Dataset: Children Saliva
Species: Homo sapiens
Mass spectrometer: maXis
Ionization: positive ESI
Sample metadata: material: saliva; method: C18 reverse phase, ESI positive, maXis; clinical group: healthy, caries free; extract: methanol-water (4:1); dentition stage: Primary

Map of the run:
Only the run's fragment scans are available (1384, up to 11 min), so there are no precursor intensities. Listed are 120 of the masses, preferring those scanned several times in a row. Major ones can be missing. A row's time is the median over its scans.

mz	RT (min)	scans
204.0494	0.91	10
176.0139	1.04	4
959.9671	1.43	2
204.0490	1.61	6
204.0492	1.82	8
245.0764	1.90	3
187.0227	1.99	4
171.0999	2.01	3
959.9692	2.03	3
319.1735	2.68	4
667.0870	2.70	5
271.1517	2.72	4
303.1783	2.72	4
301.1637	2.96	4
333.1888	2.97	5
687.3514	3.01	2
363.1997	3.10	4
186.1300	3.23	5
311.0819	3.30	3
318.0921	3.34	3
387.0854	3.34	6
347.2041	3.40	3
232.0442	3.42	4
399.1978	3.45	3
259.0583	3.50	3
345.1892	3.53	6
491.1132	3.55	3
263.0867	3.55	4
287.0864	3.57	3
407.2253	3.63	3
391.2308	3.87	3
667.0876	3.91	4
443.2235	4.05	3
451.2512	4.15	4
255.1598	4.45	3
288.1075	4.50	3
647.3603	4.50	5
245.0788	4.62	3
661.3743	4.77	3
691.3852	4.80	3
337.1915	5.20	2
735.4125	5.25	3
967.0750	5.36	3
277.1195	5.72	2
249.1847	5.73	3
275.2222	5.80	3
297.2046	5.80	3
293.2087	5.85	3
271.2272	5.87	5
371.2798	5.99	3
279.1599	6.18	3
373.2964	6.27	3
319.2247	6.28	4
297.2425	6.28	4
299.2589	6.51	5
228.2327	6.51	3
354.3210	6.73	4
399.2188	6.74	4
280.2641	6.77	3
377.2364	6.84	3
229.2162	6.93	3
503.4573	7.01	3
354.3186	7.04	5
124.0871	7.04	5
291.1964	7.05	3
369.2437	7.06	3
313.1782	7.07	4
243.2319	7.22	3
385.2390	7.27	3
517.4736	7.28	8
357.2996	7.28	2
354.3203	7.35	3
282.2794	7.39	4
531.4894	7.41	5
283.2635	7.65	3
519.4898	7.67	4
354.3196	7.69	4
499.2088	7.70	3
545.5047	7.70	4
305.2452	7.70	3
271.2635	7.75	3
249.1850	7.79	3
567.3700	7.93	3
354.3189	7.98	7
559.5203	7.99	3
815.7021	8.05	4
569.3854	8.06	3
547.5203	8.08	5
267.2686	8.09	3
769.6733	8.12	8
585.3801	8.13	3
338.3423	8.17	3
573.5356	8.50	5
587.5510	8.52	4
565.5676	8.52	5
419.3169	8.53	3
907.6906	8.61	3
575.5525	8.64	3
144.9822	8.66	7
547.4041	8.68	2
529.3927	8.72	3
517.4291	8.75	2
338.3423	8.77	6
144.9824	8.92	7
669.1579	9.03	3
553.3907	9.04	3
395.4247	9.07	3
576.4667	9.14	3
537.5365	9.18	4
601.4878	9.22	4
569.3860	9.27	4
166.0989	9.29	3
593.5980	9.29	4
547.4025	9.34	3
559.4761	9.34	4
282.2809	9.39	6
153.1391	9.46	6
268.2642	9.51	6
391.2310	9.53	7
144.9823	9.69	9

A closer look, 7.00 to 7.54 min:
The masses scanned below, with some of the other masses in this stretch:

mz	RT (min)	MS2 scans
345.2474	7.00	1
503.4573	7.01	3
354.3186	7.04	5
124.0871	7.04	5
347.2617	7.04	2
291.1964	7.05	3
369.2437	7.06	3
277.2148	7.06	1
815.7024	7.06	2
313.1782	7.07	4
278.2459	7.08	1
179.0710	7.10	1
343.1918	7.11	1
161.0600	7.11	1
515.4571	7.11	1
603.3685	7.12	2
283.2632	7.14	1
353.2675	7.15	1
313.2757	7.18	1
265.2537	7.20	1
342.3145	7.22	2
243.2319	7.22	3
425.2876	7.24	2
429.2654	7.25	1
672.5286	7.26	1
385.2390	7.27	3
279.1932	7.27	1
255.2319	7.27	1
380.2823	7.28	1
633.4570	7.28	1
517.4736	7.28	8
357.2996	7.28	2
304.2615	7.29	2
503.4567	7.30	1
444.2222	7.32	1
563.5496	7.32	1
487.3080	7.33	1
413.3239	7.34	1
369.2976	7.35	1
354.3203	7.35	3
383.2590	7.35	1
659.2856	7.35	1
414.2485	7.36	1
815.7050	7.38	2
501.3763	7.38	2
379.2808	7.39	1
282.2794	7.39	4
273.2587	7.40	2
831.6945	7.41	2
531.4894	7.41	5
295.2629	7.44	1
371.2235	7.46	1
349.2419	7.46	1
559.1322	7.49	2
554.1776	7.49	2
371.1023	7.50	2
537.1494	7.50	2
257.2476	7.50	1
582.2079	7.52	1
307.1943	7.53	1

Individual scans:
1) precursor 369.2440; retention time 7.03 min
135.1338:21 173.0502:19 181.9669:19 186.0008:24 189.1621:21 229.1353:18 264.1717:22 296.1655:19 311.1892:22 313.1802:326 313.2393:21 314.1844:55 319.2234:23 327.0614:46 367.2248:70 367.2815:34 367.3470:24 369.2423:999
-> Precursor loses C4H8 to 313.1802. C19H38NaO3S+; most likely C19H38O3S as [M+Na]+. No structure assigned. Another ion of the same compound would help confirm this.

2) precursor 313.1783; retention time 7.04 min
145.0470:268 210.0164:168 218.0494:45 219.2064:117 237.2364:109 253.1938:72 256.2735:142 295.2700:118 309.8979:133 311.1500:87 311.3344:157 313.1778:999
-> The ion is C18H26NaO3+. Another ion of the same compound would help confirm this.

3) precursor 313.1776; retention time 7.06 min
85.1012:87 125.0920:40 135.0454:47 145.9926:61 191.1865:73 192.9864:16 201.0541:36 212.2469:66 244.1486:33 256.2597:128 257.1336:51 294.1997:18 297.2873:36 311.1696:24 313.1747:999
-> The ion is C18H26NaO3+. Another ion of the same compound would help confirm this.

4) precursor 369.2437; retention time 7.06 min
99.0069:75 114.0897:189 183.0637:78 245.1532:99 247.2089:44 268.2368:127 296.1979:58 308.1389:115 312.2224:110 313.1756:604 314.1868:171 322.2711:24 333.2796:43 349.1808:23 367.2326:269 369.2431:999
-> Ion formula probably C19H38NaO3S+. Another ion of the same compound would help confirm this.

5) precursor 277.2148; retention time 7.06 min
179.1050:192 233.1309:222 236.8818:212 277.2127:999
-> The ion is C16H30NaO2+. Another ion of the same compound would help confirm this.

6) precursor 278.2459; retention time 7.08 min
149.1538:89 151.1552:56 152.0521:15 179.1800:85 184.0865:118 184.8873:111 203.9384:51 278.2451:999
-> Ion formula probably C16H33NNaO+. Another ion of the same compound would help confirm this.

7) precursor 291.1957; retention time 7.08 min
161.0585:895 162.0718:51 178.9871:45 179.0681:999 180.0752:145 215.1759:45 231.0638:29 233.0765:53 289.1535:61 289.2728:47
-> Ion formula probably C18H27O3+. The call may need more than this one scan. Some main peaks are unassigned, so the spectrum may be mixed.

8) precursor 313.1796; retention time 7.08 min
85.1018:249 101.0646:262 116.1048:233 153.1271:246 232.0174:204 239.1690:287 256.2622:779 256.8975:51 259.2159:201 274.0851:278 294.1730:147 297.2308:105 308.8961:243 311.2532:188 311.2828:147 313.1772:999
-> The ion is C18H26NaO3+. Another ion of the same compound would help confirm this. Some main peaks are unassigned, so the spectrum may be mixed.

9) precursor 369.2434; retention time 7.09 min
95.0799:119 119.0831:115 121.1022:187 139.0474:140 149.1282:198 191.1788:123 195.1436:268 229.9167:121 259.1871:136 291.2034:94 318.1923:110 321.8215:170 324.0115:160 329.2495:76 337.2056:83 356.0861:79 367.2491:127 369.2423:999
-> Ion formula probably C19H38NaO3S+. Another ion of the same compound would help confirm this.

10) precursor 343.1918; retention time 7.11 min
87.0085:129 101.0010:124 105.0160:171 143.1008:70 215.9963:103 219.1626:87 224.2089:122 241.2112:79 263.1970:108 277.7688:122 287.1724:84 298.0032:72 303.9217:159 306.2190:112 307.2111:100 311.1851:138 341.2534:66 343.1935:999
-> The ion is C16H32NaO4S+. Another ion of the same compound would help confirm this.

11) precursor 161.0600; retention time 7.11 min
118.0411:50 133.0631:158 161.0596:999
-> The ion is C10H9O2+. May be an in-source fragment.

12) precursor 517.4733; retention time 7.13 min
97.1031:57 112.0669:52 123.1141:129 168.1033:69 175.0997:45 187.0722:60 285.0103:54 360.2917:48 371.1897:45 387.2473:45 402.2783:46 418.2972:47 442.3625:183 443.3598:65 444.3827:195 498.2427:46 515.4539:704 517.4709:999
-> Ranked ion formulas (unconfirmed): C33H61N2O2+, score 0.19. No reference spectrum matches.

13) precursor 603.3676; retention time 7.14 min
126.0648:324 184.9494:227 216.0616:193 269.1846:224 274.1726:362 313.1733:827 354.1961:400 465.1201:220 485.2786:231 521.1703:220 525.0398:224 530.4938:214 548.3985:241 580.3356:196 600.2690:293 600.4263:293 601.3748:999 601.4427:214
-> The ion is C36H52NaO6+. A better scan would help confirm this. Some main peaks are unassigned, so the spectrum may be mixed.

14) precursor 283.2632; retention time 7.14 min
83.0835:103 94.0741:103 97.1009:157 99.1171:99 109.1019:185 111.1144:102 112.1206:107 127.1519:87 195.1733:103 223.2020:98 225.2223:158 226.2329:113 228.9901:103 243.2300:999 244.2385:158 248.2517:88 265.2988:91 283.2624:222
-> C18H35O2+; most likely C18H34O2 as [M+H]+. No structure assigned.
Possible structures for C18H34O2 [M+H]+ (probability): 0.06 11E-Hexadecenyl acetate, CCCCC=CCCCCCCCCCCOC(C)=O; 0.03 12Z-Hexadecenyl acetate, CCCC=CCCCCCCCCCCCOC(C)=O; 0.03 6E-Hexadecenyl acetate, CCCCCCCCCC=CCCCCCOC(C)=O; 0.88 not listed

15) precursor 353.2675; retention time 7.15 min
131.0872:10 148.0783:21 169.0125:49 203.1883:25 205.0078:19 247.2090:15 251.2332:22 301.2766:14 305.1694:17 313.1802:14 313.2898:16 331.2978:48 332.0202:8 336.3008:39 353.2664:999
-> The ion is C19H38NaO4+. Another ion of the same compound would help confirm this.

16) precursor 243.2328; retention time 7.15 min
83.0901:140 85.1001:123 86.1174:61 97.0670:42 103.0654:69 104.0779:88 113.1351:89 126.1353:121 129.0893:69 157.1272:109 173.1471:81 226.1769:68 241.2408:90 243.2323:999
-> The ion is C15H31O2+. A better scan would help confirm this.

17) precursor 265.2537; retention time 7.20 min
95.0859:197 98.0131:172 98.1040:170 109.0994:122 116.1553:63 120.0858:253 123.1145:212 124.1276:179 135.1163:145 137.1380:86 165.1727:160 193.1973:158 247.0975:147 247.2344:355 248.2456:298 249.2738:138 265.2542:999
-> Ion formula probably C18H33O+. A better scan would help confirm this. Some main peaks are unassigned, so the spectrum may be mixed.

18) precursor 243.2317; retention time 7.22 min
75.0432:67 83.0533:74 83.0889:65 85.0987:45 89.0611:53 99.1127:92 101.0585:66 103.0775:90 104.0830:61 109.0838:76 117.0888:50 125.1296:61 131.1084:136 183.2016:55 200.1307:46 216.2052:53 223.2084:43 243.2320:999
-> The ion is C15H31O2+.

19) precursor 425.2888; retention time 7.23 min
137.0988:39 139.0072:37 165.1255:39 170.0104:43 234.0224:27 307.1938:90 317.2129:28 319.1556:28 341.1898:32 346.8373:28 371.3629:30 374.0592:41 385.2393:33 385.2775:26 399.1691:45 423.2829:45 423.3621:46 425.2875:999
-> Ion formula probably C22H42NaO6+. Another ion of the same compound would help confirm this.

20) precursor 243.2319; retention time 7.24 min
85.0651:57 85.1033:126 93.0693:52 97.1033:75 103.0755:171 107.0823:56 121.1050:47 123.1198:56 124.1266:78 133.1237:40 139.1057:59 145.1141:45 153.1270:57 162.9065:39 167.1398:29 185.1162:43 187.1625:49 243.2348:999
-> By mass alone: 85.0651 C5H9O+. Formula: undetermined. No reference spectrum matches.

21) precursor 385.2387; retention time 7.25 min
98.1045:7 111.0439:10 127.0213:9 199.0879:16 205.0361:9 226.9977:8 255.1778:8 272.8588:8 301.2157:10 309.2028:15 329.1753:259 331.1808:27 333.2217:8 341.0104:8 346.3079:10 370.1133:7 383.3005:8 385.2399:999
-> Precursor loses C4H8 to 329.1753. Ion formula probably C24H33O4+. A better scan would help confirm this.

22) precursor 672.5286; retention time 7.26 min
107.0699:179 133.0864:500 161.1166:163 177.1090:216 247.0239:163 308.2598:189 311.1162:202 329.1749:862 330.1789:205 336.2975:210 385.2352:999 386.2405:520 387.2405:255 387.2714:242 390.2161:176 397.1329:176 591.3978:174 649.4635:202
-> By mass alone: 133.0864 C6H13O3+, 107.0699 C4H11O3+. Often a marker: 133.0864 (polyethylene glycol unit); isomers are possible. Formula: undetermined. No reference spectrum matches.

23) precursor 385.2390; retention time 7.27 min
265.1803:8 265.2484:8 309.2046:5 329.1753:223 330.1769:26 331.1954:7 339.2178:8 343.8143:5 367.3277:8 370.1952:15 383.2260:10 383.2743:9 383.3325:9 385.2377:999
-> Precursor loses C4H8 to 329.1753. Ion formula probably C24H33O4+. A better scan would help confirm this.

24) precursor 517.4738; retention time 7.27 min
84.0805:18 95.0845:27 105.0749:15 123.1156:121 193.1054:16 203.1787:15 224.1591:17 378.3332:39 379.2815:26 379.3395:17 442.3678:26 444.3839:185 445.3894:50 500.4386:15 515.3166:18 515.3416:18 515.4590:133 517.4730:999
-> By mass alone: 84.0805 C5H10N+. Ranked ion formulas (unconfirmed): C33H61N2O2+, score 0.54. Top candidate: [M+H]+ of C33H60N2O2. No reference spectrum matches.

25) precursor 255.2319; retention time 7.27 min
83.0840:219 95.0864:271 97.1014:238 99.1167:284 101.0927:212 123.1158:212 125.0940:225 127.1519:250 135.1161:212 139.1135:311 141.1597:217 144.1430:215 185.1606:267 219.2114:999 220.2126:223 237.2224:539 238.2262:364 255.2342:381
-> Precursor loses 2 H2O to 219.2114. The ion is C16H31O2+. Some main peaks are unassigned, so the spectrum may be mixed.

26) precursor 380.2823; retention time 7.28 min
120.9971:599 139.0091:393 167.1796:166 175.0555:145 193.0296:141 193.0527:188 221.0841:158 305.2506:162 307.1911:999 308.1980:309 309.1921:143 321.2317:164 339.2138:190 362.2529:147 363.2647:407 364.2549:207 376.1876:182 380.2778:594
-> Precursor loses C2H5NO2 to 305.2506. By mass alone: 167.1796 C12H23+. Formula: undetermined. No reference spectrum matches.

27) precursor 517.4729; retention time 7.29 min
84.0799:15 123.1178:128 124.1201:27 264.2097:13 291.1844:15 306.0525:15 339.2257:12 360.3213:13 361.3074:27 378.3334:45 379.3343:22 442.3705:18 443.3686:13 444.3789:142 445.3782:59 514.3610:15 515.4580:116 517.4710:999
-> By mass alone: 123.1178 C9H15+, 84.0799 C5H10N+. Formula: undetermined. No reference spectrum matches.

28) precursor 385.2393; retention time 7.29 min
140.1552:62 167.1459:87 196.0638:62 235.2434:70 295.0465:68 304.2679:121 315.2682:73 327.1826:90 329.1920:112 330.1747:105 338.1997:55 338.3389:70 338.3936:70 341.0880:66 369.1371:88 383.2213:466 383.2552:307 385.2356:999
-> Ion formula probably C24H33O4+. A better scan would help confirm this.

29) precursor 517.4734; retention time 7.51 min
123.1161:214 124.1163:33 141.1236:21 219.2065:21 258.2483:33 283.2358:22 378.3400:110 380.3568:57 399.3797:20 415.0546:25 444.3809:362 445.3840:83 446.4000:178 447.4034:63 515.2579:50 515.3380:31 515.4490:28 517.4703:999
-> By mass alone: 123.1161 C9H15+. Ranked ion formulas (unconfirmed): C33H61N2O2+, score 0.30. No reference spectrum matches.

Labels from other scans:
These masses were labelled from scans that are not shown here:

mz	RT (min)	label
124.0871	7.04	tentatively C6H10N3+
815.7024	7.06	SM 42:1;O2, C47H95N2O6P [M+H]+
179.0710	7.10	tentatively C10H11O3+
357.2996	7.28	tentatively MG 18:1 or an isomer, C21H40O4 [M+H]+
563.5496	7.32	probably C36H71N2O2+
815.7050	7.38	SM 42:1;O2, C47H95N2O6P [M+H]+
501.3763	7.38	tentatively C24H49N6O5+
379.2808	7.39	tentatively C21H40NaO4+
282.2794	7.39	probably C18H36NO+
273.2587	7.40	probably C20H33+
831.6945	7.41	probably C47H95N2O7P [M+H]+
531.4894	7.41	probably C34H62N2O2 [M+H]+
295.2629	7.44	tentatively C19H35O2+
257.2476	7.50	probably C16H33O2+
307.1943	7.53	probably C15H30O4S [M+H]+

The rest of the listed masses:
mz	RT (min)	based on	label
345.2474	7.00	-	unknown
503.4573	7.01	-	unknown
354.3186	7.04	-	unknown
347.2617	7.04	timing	probably [M+H]+ of the molecule that gives 369.2437 (C19H38O3S)
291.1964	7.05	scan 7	tentatively C18H27O3+ (the spectrum may be mixed)
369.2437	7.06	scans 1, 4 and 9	probably C19H38O3S [M+Na]+
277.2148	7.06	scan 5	probably C16H30NaO2+
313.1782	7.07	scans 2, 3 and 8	probably C18H26NaO3+
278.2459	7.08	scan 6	tentatively C16H33NNaO+
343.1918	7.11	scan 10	probably C16H32NaO4S+
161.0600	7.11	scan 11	probably C10H9O2+
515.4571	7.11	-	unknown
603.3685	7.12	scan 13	probably C36H52NaO6+ (the spectrum may be mixed)
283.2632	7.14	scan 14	probably C18H34O2 [M+H]+
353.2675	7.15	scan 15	probably C19H38NaO4+
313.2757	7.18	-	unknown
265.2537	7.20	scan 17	tentatively C18H33O+ (the spectrum may be mixed)
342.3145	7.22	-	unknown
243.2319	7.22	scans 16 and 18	probably C15H31O2+
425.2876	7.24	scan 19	tentatively C22H42NaO6+
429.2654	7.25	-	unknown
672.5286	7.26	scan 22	unknown
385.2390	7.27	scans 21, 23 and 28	tentatively C24H33O4+
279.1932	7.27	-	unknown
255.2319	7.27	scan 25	probably C16H31O2+ (the spectrum may be mixed)
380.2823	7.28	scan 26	unknown
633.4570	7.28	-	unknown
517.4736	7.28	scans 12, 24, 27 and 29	unknown
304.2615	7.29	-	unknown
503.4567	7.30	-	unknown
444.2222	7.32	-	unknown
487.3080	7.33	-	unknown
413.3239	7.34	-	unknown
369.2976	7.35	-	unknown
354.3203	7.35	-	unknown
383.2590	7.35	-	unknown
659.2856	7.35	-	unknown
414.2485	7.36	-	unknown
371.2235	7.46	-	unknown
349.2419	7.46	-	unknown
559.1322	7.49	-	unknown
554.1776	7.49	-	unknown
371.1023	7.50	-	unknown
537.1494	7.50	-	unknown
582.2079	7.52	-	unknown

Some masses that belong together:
- At 7.06 min, 2 masses probably come from one molecule, C19H38O3S: 369.2437 [M+Na]+ and 347.2617 [M+H]+.